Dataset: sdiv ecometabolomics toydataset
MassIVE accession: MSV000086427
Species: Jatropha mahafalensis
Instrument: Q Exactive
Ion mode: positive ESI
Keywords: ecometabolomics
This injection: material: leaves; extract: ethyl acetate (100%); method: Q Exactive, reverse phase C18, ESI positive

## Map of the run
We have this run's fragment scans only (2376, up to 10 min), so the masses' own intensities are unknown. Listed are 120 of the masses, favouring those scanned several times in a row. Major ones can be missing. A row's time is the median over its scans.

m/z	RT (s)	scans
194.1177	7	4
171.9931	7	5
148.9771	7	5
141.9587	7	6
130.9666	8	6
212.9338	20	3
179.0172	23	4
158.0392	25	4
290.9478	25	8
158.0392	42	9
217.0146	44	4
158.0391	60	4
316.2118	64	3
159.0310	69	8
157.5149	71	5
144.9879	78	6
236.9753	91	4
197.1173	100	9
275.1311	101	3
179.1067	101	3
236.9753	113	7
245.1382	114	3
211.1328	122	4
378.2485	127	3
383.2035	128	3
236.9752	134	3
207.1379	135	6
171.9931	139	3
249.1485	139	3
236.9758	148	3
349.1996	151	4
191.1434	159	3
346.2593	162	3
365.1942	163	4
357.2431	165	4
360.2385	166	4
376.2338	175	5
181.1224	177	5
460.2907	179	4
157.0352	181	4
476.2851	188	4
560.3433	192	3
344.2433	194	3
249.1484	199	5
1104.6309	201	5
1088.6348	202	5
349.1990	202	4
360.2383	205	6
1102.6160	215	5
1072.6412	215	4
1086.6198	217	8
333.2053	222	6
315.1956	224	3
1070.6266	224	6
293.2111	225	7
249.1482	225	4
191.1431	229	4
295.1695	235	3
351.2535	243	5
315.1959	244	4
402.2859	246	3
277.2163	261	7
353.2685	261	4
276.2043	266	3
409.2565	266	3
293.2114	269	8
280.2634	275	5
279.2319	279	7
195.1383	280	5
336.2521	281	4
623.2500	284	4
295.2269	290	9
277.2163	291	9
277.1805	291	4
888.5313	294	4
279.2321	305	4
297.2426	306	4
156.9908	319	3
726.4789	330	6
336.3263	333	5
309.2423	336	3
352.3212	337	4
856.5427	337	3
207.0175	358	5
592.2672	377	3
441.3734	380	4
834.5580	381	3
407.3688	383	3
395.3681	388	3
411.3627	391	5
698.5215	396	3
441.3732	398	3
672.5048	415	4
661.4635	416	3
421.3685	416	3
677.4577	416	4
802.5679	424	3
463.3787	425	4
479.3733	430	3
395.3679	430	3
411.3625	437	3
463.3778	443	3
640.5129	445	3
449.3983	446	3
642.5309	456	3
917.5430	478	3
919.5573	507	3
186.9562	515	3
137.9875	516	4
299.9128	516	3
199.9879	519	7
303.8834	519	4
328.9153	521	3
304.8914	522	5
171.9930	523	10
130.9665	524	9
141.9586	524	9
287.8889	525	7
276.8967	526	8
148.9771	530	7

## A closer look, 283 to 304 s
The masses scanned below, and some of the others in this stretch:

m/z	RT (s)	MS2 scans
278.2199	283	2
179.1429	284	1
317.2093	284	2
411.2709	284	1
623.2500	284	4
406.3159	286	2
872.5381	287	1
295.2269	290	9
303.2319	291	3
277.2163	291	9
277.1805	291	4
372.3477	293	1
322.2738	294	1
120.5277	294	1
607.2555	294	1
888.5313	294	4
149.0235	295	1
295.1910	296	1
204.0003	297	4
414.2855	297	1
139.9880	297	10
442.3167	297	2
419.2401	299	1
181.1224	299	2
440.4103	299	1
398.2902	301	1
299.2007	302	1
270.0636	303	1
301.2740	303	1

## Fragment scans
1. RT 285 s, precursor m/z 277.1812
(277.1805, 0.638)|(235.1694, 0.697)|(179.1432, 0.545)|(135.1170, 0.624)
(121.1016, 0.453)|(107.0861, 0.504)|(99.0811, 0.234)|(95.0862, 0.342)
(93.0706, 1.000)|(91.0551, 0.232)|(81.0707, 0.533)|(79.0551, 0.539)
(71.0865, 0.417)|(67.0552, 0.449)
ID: The ion is C17H25O3+.

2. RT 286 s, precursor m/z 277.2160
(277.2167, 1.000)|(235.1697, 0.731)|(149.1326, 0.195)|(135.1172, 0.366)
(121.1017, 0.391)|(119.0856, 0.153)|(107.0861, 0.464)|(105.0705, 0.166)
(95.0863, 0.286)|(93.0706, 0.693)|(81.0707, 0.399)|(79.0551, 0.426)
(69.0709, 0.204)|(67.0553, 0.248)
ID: The ion is C18H29O2+.

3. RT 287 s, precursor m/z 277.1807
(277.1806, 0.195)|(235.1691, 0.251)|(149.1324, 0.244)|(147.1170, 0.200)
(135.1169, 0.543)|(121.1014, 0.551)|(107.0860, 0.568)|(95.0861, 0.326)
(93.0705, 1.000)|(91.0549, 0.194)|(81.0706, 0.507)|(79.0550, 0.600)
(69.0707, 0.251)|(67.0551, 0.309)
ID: Peaks explained: 107.0860 C8H11+, 93.0705 C7H9+, 79.0550 C6H7+. Tentative composition C17H25O3+.

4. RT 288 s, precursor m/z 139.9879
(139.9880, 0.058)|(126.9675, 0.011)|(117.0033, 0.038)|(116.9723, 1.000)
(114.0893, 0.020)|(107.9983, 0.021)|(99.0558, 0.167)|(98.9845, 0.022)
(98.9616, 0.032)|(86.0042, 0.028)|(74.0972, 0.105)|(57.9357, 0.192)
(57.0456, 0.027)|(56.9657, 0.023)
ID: Reads as inorganic or metal-containing ion. This scan alone may not settle the call.

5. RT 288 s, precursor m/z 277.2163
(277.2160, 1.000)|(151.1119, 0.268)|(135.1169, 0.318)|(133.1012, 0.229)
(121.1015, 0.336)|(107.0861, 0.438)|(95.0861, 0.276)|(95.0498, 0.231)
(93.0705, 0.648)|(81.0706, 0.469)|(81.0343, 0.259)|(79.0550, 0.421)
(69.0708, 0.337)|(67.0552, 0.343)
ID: The ion is C18H29O2+.

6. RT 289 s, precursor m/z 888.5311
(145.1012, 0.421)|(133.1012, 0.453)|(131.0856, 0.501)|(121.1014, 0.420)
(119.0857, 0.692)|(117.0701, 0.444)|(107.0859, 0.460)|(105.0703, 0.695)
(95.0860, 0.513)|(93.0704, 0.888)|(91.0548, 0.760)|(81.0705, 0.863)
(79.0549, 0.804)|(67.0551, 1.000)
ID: By mass alone: 93.0704 C7H9+, 91.0548 C7H7+, 81.0705 C6H9+, 79.0549 C6H7+, 67.0551 C5H7+. Commonly read as 91.0548 (benzyl or tropylium), though other structures fit.

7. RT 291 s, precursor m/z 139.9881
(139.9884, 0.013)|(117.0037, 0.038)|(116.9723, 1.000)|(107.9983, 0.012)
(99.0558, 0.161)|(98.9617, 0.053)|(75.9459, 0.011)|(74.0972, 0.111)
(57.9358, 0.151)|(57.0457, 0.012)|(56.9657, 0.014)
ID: Reads as inorganic or metal-containing ion. This scan alone may not settle the call.

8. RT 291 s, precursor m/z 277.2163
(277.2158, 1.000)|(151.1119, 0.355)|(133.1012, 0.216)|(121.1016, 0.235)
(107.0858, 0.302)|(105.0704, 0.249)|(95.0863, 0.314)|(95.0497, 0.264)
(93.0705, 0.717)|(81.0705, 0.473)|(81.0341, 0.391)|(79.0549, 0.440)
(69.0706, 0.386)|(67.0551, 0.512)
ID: The ion is C18H29O2+.

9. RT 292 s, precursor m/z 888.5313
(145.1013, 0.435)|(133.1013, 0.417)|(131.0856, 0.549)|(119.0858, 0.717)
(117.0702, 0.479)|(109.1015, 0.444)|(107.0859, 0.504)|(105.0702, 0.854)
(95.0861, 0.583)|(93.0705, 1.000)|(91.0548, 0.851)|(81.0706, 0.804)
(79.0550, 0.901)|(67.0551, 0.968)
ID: By mass alone: 105.0702 C8H9+, 93.0705 C7H9+, 91.0548 C7H7+, 79.0550 C6H7+, 67.0551 C5H7+. Commonly read as 91.0548 (benzyl or tropylium), though other structures fit.

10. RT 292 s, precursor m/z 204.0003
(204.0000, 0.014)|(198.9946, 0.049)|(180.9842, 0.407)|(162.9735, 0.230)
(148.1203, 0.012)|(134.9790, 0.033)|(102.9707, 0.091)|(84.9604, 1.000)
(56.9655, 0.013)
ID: Reads as inorganic or metal-containing ion.

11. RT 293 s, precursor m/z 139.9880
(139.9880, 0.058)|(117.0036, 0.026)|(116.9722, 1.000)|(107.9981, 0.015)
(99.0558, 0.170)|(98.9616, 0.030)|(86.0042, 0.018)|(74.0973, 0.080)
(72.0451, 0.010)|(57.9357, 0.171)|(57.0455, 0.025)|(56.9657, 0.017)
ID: Reads as inorganic or metal-containing ion. This scan alone may not settle the call.

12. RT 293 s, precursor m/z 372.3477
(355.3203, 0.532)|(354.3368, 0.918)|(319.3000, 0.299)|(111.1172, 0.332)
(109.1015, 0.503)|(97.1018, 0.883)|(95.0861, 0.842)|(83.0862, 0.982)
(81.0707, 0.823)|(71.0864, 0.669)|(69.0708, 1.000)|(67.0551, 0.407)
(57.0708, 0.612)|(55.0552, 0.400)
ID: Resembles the [M+H]+ spectrum of FA 22:1 amide (m/z 338.3417); the precursor differs by +H2O2. (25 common, 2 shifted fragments) That gives C22H45NO3 ([M+H]+). The formula is firmer than the structure.

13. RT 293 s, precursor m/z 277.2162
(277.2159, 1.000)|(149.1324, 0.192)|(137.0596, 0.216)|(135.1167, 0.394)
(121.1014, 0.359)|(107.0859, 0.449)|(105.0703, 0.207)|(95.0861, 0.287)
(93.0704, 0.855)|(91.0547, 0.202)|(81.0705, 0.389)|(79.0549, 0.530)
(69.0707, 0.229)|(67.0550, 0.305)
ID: Assigned ions: 93.0704 C7H9+, 79.0549 C6H7+. The ion is C18H29O2+.

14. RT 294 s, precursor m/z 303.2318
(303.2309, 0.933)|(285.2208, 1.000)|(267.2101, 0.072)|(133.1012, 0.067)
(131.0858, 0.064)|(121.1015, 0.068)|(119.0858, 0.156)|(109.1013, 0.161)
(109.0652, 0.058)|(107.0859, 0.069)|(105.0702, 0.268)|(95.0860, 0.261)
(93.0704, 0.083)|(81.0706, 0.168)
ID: By mass alone: 119.0858 C9H11+, 109.1013 C8H13+, 105.0702 C8H9+, 95.0860 C7H11+, 81.0706 C6H9+.

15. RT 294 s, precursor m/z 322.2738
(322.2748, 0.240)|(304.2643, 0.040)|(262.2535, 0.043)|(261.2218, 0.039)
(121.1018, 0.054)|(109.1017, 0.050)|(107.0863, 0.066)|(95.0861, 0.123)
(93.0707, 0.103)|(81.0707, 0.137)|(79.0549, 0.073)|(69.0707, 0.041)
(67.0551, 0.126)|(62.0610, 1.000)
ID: Assigned ions: 81.0707 C6H9+, 62.0610 C2H8NO+. Tentatively the lipid NAE 18:3 (C20H35NO2, [M+H]+).

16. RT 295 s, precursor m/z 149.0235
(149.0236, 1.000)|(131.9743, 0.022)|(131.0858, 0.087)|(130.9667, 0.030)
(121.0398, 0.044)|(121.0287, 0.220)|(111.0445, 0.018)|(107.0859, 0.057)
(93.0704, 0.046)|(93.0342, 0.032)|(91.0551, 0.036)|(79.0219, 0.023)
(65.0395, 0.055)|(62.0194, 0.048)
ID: Neutral losses: CO to 121.0287. Fragment formulas: 121.0287 C7H5O2+, 65.0395 C5H5+. The ion is C8H5O3+.

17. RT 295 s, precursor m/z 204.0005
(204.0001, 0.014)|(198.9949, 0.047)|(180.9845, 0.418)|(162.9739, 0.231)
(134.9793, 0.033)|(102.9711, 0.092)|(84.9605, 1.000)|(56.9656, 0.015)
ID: Reads as inorganic or metal-containing ion.

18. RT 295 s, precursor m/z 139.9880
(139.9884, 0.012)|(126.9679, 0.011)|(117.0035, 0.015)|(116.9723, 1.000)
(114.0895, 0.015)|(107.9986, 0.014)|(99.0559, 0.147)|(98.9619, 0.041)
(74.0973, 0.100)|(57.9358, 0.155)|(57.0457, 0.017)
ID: Reads as inorganic or metal-containing ion. This scan alone may not settle the call.

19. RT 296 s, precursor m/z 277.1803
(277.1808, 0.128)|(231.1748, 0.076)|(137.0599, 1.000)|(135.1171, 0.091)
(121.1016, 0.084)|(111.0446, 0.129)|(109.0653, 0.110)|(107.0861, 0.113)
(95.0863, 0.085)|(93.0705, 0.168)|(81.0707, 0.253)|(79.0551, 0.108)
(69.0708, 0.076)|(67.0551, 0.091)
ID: The ion is C17H25O3+.

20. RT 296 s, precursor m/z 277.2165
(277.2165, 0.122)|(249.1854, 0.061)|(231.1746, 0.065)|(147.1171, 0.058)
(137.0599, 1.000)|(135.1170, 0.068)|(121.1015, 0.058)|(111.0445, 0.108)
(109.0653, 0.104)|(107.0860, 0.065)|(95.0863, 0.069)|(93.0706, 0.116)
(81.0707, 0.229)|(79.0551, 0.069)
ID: The ion is C18H29O2+. Class: Fatty Acyls.

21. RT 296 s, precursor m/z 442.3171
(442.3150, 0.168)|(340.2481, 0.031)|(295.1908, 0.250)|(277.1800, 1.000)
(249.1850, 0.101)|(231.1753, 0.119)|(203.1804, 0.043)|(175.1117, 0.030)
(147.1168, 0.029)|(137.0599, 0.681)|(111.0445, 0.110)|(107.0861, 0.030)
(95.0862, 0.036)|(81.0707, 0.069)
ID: Likely formula C24H40O6 ([M+NH4]+, ion C24H44NO6+). This scan alone may not settle the call.

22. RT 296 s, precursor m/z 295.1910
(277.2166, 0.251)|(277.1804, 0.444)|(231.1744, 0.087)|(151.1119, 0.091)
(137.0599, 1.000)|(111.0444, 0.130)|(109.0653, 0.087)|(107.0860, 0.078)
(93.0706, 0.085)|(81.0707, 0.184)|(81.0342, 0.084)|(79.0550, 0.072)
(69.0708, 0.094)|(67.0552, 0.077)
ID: The ion is C17H27O4+.

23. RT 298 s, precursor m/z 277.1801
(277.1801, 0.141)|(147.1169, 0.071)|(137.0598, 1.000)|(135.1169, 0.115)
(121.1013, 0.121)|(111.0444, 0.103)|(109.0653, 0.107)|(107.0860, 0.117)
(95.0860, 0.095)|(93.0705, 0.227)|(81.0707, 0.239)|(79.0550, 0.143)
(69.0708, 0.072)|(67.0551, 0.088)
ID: Peaks explained: 137.0598 C8H9O2+, 81.0707 C6H9+. The ion is C17H25O3+.

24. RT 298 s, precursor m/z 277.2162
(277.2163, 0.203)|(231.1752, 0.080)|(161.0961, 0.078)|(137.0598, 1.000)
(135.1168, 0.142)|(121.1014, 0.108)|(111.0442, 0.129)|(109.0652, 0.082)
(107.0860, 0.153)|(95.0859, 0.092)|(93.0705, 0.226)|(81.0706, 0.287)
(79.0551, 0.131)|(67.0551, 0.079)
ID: The ion is C18H29O2+. Class: Fatty Acyls.

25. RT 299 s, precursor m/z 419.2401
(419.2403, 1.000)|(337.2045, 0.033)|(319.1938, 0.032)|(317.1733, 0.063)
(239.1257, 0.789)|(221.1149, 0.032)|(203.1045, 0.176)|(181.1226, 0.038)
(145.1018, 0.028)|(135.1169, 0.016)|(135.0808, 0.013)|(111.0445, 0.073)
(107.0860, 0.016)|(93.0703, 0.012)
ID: Fragment formulas: 239.1257 C11H20NaO4+, 203.1045 C11H16NaO2+. Tentative composition C22H36NaO6+.

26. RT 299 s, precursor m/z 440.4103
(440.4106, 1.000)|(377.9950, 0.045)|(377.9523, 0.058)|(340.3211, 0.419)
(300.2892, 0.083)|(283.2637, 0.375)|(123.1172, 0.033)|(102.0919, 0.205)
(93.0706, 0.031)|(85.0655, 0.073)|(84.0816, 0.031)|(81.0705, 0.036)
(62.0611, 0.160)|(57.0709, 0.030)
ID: Likely formula C27H53NO3 ([M+H]+, ion C27H54NO3+). Class: Fatty Acyls.
Candidates for C27H53NO3 [M+H]+, with the chance of each: CCCCCCCCCCCCCCCC(=O)OCCN1C(C)(C)CC(O)CC1(C)C (in silico) 0.20; other 0.80

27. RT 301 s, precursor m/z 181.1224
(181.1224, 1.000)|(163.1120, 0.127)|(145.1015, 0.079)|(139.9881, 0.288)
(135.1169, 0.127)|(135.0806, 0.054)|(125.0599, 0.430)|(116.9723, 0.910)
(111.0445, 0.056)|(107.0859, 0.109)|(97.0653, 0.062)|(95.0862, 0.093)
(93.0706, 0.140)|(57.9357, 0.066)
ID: Neutral losses: H2O to 163.1120, CH2O2 to 135.1169, C4H8 to 125.0599. Assigned product ions: 125.0599 C7H9O2+, 93.0706 C7H9+. Likely formula C11H16O2 ([M+H]+, ion C11H17O2+).

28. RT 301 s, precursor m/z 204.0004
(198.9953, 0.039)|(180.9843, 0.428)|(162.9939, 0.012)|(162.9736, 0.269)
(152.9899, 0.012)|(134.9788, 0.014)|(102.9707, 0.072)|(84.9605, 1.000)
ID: Reads as inorganic or metal-containing ion.

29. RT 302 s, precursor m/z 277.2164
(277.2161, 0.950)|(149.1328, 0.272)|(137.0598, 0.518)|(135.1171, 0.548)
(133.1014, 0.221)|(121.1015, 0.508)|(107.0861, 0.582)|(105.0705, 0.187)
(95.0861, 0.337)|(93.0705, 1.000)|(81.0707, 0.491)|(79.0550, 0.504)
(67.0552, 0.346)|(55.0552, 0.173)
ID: The ion is C18H29O2+. Class: Fatty Acyls.

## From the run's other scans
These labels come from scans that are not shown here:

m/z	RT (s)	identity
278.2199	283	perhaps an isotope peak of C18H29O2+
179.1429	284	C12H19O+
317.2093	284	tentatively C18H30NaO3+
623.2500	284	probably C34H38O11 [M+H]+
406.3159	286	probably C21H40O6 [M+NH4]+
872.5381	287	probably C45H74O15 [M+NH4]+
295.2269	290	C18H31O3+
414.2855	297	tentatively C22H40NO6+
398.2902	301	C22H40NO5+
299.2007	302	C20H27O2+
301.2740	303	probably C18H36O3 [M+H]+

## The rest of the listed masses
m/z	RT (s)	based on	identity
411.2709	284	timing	probably [M+Na]+ of the molecule that gives 406.3159 (C21H40O6)
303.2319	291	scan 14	unlabelled
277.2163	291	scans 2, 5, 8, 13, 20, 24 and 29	C18H29O2+
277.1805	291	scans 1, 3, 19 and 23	C17H25O3+
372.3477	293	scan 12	probably C22H45NO3 [M+H]+
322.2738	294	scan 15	tentatively NAE 18:3, C20H35NO2 [M+H]+
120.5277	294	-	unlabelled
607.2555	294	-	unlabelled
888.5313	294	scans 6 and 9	unlabelled
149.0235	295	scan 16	probably C8H5O3+
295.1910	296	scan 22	C17H27O4+
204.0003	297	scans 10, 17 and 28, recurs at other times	probably an inorganic or metal-containing ion (perhaps background, or a peak's tail)
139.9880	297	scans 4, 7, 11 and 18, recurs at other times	probably an inorganic or metal-containing ion (perhaps background, or a peak's tail)
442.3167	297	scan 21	probably C24H40O6 [M+NH4]+
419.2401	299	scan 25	tentatively C22H36NaO6+
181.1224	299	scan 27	probably C11H16O2 [M+H]+
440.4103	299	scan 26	probably C27H53NO3 [M+H]+
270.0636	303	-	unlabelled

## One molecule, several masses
- At 286 s, 2 masses probably come from one molecule, C21H40O6: 406.3159 [M+NH4]+ and 411.2709 [M+Na]+.